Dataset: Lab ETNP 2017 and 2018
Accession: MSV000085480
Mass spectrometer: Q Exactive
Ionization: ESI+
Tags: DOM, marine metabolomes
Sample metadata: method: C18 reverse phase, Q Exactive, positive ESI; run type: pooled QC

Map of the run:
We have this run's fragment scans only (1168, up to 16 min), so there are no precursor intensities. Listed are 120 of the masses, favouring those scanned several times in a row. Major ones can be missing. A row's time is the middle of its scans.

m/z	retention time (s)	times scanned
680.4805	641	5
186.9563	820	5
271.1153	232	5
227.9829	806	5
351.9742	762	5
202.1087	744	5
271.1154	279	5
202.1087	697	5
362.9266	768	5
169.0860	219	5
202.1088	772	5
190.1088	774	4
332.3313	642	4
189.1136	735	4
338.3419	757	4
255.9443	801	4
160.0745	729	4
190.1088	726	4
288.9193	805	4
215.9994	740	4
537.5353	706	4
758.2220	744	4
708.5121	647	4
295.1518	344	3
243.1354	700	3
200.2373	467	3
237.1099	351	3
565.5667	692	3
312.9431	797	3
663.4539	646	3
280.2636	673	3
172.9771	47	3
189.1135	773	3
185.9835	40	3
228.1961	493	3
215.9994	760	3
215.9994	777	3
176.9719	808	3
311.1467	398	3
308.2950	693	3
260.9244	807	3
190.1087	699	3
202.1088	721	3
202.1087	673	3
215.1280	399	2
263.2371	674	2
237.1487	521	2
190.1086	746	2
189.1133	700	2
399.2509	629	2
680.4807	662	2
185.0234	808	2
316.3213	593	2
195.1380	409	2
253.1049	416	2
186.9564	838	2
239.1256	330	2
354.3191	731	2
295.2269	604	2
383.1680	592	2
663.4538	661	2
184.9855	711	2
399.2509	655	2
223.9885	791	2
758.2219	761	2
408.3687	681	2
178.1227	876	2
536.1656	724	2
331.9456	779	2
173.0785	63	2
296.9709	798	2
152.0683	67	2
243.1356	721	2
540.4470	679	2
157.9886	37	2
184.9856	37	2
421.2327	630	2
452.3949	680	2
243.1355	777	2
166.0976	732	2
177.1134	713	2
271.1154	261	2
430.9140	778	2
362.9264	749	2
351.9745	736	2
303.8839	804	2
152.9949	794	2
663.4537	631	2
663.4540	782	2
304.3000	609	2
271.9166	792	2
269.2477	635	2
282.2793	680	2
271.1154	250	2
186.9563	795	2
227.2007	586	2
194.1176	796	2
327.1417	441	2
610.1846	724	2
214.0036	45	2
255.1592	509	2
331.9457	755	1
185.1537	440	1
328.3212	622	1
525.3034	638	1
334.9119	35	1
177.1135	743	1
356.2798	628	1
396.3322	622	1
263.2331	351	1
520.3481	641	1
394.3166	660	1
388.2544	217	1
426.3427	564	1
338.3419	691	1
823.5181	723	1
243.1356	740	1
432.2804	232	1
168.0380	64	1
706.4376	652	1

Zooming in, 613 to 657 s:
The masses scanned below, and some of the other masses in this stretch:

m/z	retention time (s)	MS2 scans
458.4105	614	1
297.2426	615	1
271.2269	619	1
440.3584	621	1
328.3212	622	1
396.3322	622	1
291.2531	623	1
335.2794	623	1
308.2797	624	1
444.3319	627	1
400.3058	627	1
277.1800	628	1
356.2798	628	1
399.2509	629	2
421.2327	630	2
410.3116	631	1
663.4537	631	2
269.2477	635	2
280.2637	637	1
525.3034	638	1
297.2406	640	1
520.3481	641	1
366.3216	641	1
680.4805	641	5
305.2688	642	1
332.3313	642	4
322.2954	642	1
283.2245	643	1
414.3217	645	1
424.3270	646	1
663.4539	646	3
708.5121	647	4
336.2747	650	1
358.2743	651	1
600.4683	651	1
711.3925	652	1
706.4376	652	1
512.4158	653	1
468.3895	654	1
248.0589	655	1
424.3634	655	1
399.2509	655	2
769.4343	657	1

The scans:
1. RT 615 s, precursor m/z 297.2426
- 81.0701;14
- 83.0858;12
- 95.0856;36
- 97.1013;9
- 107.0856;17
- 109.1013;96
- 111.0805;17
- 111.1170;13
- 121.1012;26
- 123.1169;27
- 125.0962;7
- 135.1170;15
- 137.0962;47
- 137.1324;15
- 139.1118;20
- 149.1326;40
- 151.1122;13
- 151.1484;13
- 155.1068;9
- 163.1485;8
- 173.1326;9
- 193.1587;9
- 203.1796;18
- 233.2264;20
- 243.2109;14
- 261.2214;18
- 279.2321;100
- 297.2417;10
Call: Likely formula C18H32O3 ([M+H]+, ion C18H33O3+). (p = 0.77).
Peak assignments: 297.2417 C18H33O3+ (precursor); 279.2321 C18H31O2+ (loss of H2O); 261.2214 C18H29O+ (loss of 2 H2O); 243.2109 C18H27+ (loss of 3 H2O); 233.2264 C17H29+ (loss of CH2O2 + H2O); 203.1796 C15H23+; 193.1587 C13H21O+ (loss of C5H12O2); 163.1485 C12H19+ (loss of C6H14O3); 155.1068 C9H15O2+ (loss of C9H18O); 151.1484 C11H19+ (loss of C7H14O3); 151.1122 C10H15O+ (loss of C8H18O2); 149.1326 C11H17+ (loss of C7H16O3); 139.1118 C9H15O+ (loss of C9H18O2); 137.1324 C10H17+ (loss of C8H16O3); 137.0962 C9H13O+ (loss of C9H20O2); 135.1170 C10H15+ (loss of C8H18O3); 125.0962 C8H13O+ (loss of C10H20O2); 123.1169 C9H15+ (loss of C9H18O3); 121.1012 C9H13+ (loss of C9H20O3); 111.1170 C8H15+ (loss of C10H18O3); 111.0805 C7H11O+ (loss of C11H22O2); 109.1013 C8H13+ (loss of C10H20O3); 107.0856 C8H11+ (loss of C10H22O3); 97.1013 C7H13+; 95.0856 C7H11+; 83.0858 C6H11+; 81.0701 C6H9+

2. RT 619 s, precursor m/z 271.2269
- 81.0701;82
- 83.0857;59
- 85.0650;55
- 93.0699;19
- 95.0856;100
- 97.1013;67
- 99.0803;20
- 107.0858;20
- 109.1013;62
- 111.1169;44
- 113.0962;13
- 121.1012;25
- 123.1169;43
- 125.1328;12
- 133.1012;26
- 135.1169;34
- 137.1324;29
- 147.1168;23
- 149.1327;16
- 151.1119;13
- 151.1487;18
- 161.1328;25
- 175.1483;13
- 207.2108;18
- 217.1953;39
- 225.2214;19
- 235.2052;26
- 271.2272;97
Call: Level 3: related to the [M+H]+ ion of 12-Hydroxy lauric acid, O=C(O)CCCCCCCCCCCO, with +C4H6 (+54.0470 Da). Ion C16H31O3+, neutral C16H30O3. The link is tentative.
Peak assignments: 271.2272 C16H31O3+ (precursor); 235.2052 C16H27O+ (loss of 2 H2O); 217.1953 C16H25+ (loss of 3 H2O); 175.1483 C13H19+; 151.1487 C11H19+ (loss of C5H12O3); 149.1327 C11H17+; 147.1168 C11H15+; 137.1324 C10H17+ (loss of C6H14O3); 135.1169 C10H15+; 133.1012 C10H13+; 125.1328 C9H17+ (loss of C7H14O3); 123.1169 C9H15+ (loss of C7H16O3); 121.1012 C9H13+; 113.0962 C7H13O+ (loss of C9H18O2); 111.1169 C8H15+ (loss of C8H16O3); 109.1013 C8H13+ (loss of C8H18O3); 107.0858 C8H11+; 99.0803 C6H11O+ (loss of C10H20O2); 97.1013 C7H13+ (loss of C9H18O3); 95.0856 C7H11+ (loss of C9H20O3); 93.0699 C7H9+; 85.0650 C5H9O+ (loss of C11H22O2); 83.0857 C6H11+ (loss of C10H20O3); 81.0701 C6H9+ (loss of C10H22O3)

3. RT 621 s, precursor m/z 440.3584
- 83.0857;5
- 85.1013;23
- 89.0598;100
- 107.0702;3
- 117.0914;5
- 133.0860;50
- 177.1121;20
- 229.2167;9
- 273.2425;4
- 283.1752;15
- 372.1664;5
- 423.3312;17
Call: Likely formula C22H46O7 ([M+NH4]+, ion C22H50NO7+). (p = 0.98). Likely class: Organooxygen compounds.
Peak assignments: 423.3312 C22H47O7+ (loss of NH3); 283.1752 C12H27O7+ (loss of C10H23N); 229.2167 C14H29O2+; 177.1121 C8H17O4+; 133.0860 C6H13O3+; 117.0914 C6H13O2+; 89.0598 C4H9O2+; 85.1013 C6H13+; 83.0857 C6H11+
Possible structures for C22H46O7 [M+NH4]+ (probability): 0.45 CCCCCCCCCCOCCOCCOCCOCCOCCOCCO; 0.06 CC(C)CCCCCCCOCCOCCOCCOCCOCCOCCO; 0.49 something else

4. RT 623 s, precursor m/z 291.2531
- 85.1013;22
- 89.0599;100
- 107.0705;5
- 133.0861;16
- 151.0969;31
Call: The ion is C16H35O4+. (p = 1.00). Likely class: Organooxygen compounds.
Peak assignments: 151.0969 C6H15O4+ (loss of C10H20); 107.0705 C4H11O3+ (loss of C12H24O); 85.1013 C6H13+

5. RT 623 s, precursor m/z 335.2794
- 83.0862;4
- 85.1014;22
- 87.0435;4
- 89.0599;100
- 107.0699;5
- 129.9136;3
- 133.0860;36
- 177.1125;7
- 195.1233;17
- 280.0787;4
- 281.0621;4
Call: Likely formula C18H38O5 ([M+H]+, ion C18H39O5+). (p = 0.98). Likely class: Organooxygen compounds.
Peak assignments: 195.1233 C8H19O5+ (loss of C10H20); 107.0699 C4H11O3+; 85.1014 C6H13+

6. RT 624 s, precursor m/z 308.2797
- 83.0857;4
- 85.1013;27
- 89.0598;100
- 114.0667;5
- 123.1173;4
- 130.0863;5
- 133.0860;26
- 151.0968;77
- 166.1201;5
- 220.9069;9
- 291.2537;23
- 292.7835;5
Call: Tentatively 2-[2-(2-decoxyethoxy)ethoxy]ethanol, CCCCCCCCCCOCCOCCOCCO or a related isomer (C16H34O4, [M+NH4]+). (p = 0.56). Likely class: Organooxygen compounds.
Peak assignments: 291.2537 C16H35O4+ (loss of NH3); 151.0968 C6H15O4+ (loss of C10H23N); 123.1173 C9H15+; 85.1013 C6H13+; 83.0857 C6H11+

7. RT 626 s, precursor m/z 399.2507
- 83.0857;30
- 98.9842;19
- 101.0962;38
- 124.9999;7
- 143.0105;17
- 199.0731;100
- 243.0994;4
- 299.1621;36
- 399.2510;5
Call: Tri(butoxyethyl)phosphate, C18H39O7P, [M+H]+, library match (level 2). SMILES CCCCOCCOP(=O)(OCCOCCCC)OCCOCCCC. (Organic phosphoric acids and derivatives).
Peak assignments: 399.2510 C18H40O7P+ (precursor); 299.1621 C12H28O6P+ (loss of C6H12O); 243.0994 C8H20O6P+ (loss of C10H20O); 199.0731 C6H16O5P+; 143.0105 C2H8O5P+; 124.9999 C2H6O4P+; 101.0962 C6H13O+; 98.9842 H4O4P+; 83.0857 C6H11+

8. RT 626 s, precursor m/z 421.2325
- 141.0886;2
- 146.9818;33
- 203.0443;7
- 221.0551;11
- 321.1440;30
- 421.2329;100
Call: Comes out with scan 7, and together they fit one molecule, C18H39O7P, as [M+H]+ there and [M+Na]+ here. So this ion is probably C18H39NaO7P+.
Peak assignments: 421.2329 C18H39NaO7P+ (precursor); 321.1440 C12H27NaO6P+ (loss of C6H12O); 221.0551 C6H15NaO5P+; 203.0443 C6H13NaO4P+; 146.9818 C2H5NaO4P+; 141.0886 C6H14NaO2+
Possible structures for C18H39O7P [M+Na]+ (probability): 0.17 Tri(butoxyethyl)phosphate, CCCCOCCOP(=O)(OCCOCCCC)OCCOCCCC; 0.83 something else

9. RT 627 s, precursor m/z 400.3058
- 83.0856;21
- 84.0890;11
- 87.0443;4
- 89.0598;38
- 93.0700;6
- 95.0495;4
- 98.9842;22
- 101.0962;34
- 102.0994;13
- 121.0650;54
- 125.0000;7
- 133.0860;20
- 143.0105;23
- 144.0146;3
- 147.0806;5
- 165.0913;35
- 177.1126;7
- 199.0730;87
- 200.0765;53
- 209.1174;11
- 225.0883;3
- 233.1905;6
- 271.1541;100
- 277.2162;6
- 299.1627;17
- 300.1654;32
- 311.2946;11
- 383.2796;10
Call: Likely formula C22H38O5 ([M+NH4]+, ion C22H42NO5+). (p = 0.99). Likely class: Benzene and substituted derivatives.
Peak assignments: 383.2796 C22H39O5+ (loss of NH3); 311.2946 C20H39O2+ (loss of C2H3NO3); 271.1541 C14H23O5+ (loss of C8H19N); 209.1174 C12H17O3+; 165.0913 C10H13O2+; 147.0806 C10H11O+; 121.0650 C8H9O+; 101.0962 C6H13O+; 95.0495 C6H7O+; 93.0700 C7H9+; 83.0856 C6H11+
Possible structures for C22H38O5 [M+NH4]+ (probability): 0.44 Triton X-45(n=4), CC(C)(C)CC(C)(C)c1ccc(OCCOCCOCCOCCO)cc1; 0.56 something else

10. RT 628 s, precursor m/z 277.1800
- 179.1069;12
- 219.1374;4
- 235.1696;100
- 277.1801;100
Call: The ion is C17H25O3+. (p = 0.99).
Peak assignments: 277.1801 C17H25O3+ (precursor); 235.1696 C15H23O2+ (loss of C2H2O); 179.1069 C11H15O2+ (loss of C6H10O)

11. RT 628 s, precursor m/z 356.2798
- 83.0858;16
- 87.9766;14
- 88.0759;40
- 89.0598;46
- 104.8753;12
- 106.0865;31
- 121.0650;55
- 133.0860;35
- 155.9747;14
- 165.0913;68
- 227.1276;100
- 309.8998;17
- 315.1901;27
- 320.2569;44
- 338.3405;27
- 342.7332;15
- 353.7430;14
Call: The ion is C20H38NO4+. (p = 0.97).
Peak assignments: 227.1276 C12H19O4+ (loss of C8H19N); 165.0913 C10H13O2+; 121.0650 C8H9O+; 83.0858 C6H11+

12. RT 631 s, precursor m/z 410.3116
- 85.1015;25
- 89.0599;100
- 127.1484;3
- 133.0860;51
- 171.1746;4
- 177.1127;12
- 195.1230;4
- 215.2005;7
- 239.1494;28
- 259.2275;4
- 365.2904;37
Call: Likely formula C20H40O7 ([M+NH4]+, ion C20H44NO7+). (p = 0.91). Likely class: Carboxylic acids and derivatives.
Peak assignments: 365.2904 C19H41O6+ (loss of CH3NO); 259.2275 C15H31O3+ (loss of C5H13NO4); 239.1494 C10H23O6+ (loss of C10H21NO); 215.2005 C13H27O2+ (loss of C7H17NO5); 195.1230 C8H19O5+; 177.1127 C8H17O4+; 133.0860 C6H13O3+; 89.0599 C4H9O2+; 85.1015 C6H13+
Possible structures for C20H40O7 [M+NH4]+ (probability): 0.14 CCCCCCCCCOCCOCCOCCOCCOCCOC=O (in silico); 0.86 something else

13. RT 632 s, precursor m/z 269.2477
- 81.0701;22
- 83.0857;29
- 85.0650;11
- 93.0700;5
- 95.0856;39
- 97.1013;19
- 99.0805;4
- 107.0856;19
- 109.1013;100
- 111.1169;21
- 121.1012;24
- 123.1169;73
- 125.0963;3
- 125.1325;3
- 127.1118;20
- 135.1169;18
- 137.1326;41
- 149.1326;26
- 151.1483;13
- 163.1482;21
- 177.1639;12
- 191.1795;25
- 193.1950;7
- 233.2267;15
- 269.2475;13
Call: Likely formula C17H32O2 ([M+H]+, ion C17H33O2+). (p = 0.83).
Peak assignments: 269.2475 C17H33O2+ (precursor); 233.2267 C17H29+ (loss of 2 H2O); 193.1950 C14H25+ (loss of C3H8O2); 191.1795 C14H23+; 151.1483 C11H19+ (loss of C6H14O2); 137.1326 C10H17+ (loss of C7H16O2); 135.1169 C10H15+; 127.1118 C8H15O+ (loss of C9H18O); 123.1169 C9H15+ (loss of C8H18O2); 121.1012 C9H13+; 111.1169 C8H15+ (loss of C9H18O2); 109.1013 C8H13+ (loss of C9H20O2); 107.0856 C8H11+; 97.1013 C7H13+ (loss of C10H20O2); 95.0856 C7H11+ (loss of C10H22O2); 93.0700 C7H9+; 85.0650 C5H9O+ (loss of C12H24O); 83.0857 C6H11+ (loss of C11H22O2); 81.0701 C6H9+ (loss of C11H24O2)

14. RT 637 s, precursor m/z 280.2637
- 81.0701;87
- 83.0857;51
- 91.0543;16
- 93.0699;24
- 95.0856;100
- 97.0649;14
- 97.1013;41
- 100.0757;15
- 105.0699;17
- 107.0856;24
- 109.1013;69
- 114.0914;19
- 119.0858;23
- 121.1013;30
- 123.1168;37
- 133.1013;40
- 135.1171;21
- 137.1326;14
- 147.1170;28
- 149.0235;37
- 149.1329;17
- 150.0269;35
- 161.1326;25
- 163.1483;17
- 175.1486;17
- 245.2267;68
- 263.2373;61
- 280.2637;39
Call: The ion is C18H34NO+. (p = 0.99).
Peak assignments: 280.2637 C18H34NO+ (precursor); 263.2373 C18H31O+ (loss of NH3); 245.2267 C18H29+ (loss of H2O + NH3); 163.1483 C12H19+ (loss of C6H15NO); 149.1329 C11H17+ (loss of C7H17NO); 147.1170 C11H15+; 137.1326 C10H17+ (loss of C8H17NO); 135.1171 C10H15+ (loss of C8H19NO); 133.1013 C10H13+; 123.1168 C9H15+ (loss of C9H19NO); 121.1013 C9H13+ (loss of C9H21NO); 119.0858 C9H11+; 114.0914 C6H12NO+ (loss of C12H22); 109.1013 C8H13+ (loss of C10H21NO); 107.0856 C8H11+ (loss of C10H23NO); 105.0699 C8H9+; 100.0757 C5H10NO+ (loss of C13H24); 97.1013 C7H13+ (loss of C11H21NO); 97.0649 C6H9O+ (loss of C12H25N); 95.0856 C7H11+ (loss of C11H23NO); 93.0699 C7H9+ (loss of C11H25NO); 91.0543 C7H7+; 83.0857 C6H11+ (loss of C12H23NO); 81.0701 C6H9+ (loss of C12H25NO)

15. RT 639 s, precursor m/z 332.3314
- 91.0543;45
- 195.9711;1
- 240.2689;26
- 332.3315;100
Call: The ion is C23H42N+. (p = 1.00). Likely class: Benzene and substituted derivatives.
Peak assignments: 332.3315 C23H42N+ (precursor); 240.2689 C16H34N+ (loss of C7H8); 91.0543 C7H7+

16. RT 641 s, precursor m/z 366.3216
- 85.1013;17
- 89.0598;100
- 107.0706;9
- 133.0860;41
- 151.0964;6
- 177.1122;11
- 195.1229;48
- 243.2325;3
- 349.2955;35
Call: Likely formula C19H40O5 ([M+NH4]+, ion C19H44NO5+). (p = 0.99). Likely class: Organooxygen compounds.
Peak assignments: 349.2955 C19H41O5+ (loss of NH3); 195.1229 C8H19O5+ (loss of C11H25N); 151.0964 C6H15O4+; 107.0706 C4H11O3+; 85.1013 C6H13+
Possible structures for C19H40O5 [M+NH4]+ (probability): 0.49 2-[2-[2-(2-undecoxyethoxy)ethoxy]ethoxy]ethanol, CCCCCCCCCCCOCCOCCOCCOCCO; 0.51 something else

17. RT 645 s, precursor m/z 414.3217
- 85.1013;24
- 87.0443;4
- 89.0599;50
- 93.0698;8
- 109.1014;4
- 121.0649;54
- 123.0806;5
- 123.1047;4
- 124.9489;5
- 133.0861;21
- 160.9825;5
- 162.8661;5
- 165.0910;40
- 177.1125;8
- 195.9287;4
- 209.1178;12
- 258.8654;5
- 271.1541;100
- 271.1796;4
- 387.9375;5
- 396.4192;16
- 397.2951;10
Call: The ion is C23H44NO5+. (p = 1.00).
Peak assignments: 397.2951 C23H41O5+ (loss of NH3); 271.1541 C14H23O5+ (loss of C9H21N); 209.1178 C12H17O3+; 165.0910 C10H13O2+; 123.0806 C8H11O+; 121.0649 C8H9O+; 109.1014 C8H13+; 93.0698 C7H9+; 85.1013 C6H13+

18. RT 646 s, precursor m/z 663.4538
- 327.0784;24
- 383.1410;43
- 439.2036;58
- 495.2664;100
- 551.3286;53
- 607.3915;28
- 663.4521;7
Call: C42H63O4P, seen as [M+H]+. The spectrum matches Tris(2,4-di-tert-butylphenyl)phosphate, CC(C)(C)c1ccc(OP(=O)(Oc2ccc(C(C)(C)C)cc2C(C)(C)C)Oc2ccc(C(C)(C)C)cc2C(C)(C)C)c(C(C)(C)C)c1 (MSI level 2). Isomers are not excluded.
Peak assignments: 663.4521 C42H64O4P+ (precursor); 607.3915 C38H56O4P+ (loss of C4H8); 551.3286 C34H48O4P+ (loss of C8H16); 495.2664 C30H40O4P+ (loss of C12H24); 439.2036 C26H32O4P+; 383.1410 C22H24O4P+

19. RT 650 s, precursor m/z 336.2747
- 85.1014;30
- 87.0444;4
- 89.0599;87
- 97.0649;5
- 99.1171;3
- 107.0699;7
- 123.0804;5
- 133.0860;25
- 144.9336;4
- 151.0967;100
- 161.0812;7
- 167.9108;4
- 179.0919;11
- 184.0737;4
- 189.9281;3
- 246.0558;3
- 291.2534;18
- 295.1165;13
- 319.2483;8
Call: Likely formula C17H34O5 ([M+NH4]+, ion C17H38NO5+). (p = 0.98).
Peak assignments: 319.2483 C17H35O5+ (loss of NH3); 291.2534 C16H35O4+ (loss of CH3NO); 179.0919 C7H15O5+ (loss of C10H23N); 161.0812 C7H13O4+; 151.0967 C6H15O4+ (loss of C11H23NO); 123.0804 C8H11O+; 107.0699 C4H11O3+; 97.0649 C6H9O+; 87.0444 C4H7O2+; 85.1014 C6H13+
Possible structures for C17H34O5 [M+NH4]+ (probability): 0.17 CCCCCCCCCCOCCOCCOCCOC=O (in silico); 0.83 something else

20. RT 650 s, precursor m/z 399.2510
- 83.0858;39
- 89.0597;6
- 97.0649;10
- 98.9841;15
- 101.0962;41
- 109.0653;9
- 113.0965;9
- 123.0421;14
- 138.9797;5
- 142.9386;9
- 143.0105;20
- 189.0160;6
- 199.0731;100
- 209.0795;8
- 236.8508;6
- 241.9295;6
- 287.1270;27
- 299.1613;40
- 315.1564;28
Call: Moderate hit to Tri(butoxyethyl)phosphate, CCCCOCCOP(=O)(OCCOCCCC)OCCOCCCC; C18H39O7P as [M+H]+. The formula is firmer than the structure. Class: Organic acids and derivatives / Organic phosphoric acids and derivatives.
Peak assignments: 299.1613 C12H28O6P+ (loss of C6H12O); 199.0731 C6H16O5P+; 143.0105 C2H8O5P+; 101.0962 C6H13O+; 98.9841 H4O4P+; 83.0858 C6H11+

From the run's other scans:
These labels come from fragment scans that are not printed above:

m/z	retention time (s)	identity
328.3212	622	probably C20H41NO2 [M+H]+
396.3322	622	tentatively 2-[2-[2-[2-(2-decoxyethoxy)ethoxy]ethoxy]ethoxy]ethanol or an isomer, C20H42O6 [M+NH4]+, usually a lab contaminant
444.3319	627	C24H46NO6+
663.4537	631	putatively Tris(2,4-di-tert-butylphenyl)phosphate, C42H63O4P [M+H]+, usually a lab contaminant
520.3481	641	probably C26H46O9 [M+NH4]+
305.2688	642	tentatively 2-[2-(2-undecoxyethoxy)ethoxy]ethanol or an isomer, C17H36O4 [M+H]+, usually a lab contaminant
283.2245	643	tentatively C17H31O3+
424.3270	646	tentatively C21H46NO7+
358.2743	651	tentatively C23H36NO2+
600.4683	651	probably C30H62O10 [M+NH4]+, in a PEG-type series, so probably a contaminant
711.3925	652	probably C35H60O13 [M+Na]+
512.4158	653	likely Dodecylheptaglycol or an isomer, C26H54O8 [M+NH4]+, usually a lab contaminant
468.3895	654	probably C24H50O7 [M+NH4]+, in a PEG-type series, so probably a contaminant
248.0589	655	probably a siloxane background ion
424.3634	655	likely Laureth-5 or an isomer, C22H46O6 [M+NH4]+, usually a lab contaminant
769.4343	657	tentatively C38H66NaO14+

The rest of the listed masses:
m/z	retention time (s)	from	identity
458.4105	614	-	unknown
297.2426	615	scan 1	probably C18H32O3 [M+H]+
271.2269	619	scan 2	probably C16H30O3 [M+H]+
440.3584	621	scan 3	probably C22H46O7 [M+NH4]+
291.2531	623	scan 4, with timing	probably [M+H]+ of the molecule that gives 308.2797 (tentatively 2-[2-(2-decoxyethoxy)ethoxy]ethanol or an isomer), usually a lab contaminant
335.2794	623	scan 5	probably C18H38O5 [M+H]+
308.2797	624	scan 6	tentatively 2-[2-(2-decoxyethoxy)ethoxy]ethanol or an isomer, C16H34O4 [M+NH4]+, usually a lab contaminant
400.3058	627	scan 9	probably C22H38O5 [M+NH4]+
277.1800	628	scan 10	C17H25O3+
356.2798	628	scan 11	C20H38NO4+
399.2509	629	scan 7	putatively Tri(butoxyethyl)phosphate, C18H39O7P [M+H]+, usually a lab contaminant
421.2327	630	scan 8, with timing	probably [M+Na]+ of the molecule that gives 399.2509 (putatively Tri(butoxyethyl)phosphate), usually a lab contaminant
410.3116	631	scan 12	probably C20H40O7 [M+NH4]+
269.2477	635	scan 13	probably C17H32O2 [M+H]+
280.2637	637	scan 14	C18H34NO+
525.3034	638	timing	probably [M+Na]+ of the molecule that gives 520.3481 (C26H46O9)
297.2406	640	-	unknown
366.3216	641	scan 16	probably C19H40O5 [M+NH4]+
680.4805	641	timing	probably [M+NH4]+ of the molecule that gives 663.4539 (putatively Tris(2,4-di-tert-butylphenyl)phosphate), usually a lab contaminant
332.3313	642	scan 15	C23H42N+
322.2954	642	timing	probably [M+NH4]+ of the molecule that gives 305.2688 (tentatively 2-[2-(2-undecoxyethoxy)ethoxy]ethanol or an isomer), usually a lab contaminant
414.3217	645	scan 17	C23H44NO5+
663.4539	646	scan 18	putatively Tris(2,4-di-tert-butylphenyl)phosphate, C42H63O4P [M+H]+, usually a lab contaminant
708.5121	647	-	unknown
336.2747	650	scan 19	probably C17H34O5 [M+NH4]+
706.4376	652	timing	probably [M+NH4]+ of the molecule that gives 711.3925 (C35H60O13)
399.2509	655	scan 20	tentatively Tri(butoxyethyl)phosphate or an isomer, C18H39O7P [M+H]+, usually a lab contaminant

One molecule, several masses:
- At 624 s, 2 masses probably come from one molecule, tentatively 2-[2-(2-decoxyethoxy)ethoxy]ethanol or an isomer (C16H34O4), usually a lab contaminant: 308.2797 [M+NH4]+ and 291.2531 [M+H]+.
- At 629 s, 2 masses probably come from one molecule, putatively Tri(butoxyethyl)phosphate (C18H39O7P), usually a lab contaminant: 399.2509 [M+H]+ and 421.2327 [M+Na]+.
- At 641 s, 2 masses probably come from one molecule, C26H46O9: 520.3481 [M+NH4]+ and 525.3034 [M+Na]+.
- At 642 s, 2 masses probably come from one molecule, tentatively 2-[2-(2-undecoxyethoxy)ethoxy]ethanol or an isomer (C17H36O4), usually a lab contaminant: 305.2688 [M+H]+ and 322.2954 [M+NH4]+.
- At 646 s, 2 masses probably come from one molecule, putatively Tris(2,4-di-tert-butylphenyl)phosphate (C42H63O4P), usually a lab contaminant: 663.4539 [M+H]+ and 680.4805 [M+NH4]+.
- At 652 s, 2 masses probably come from one molecule, C35H60O13: 711.3925 [M+Na]+ and 706.4376 [M+NH4]+.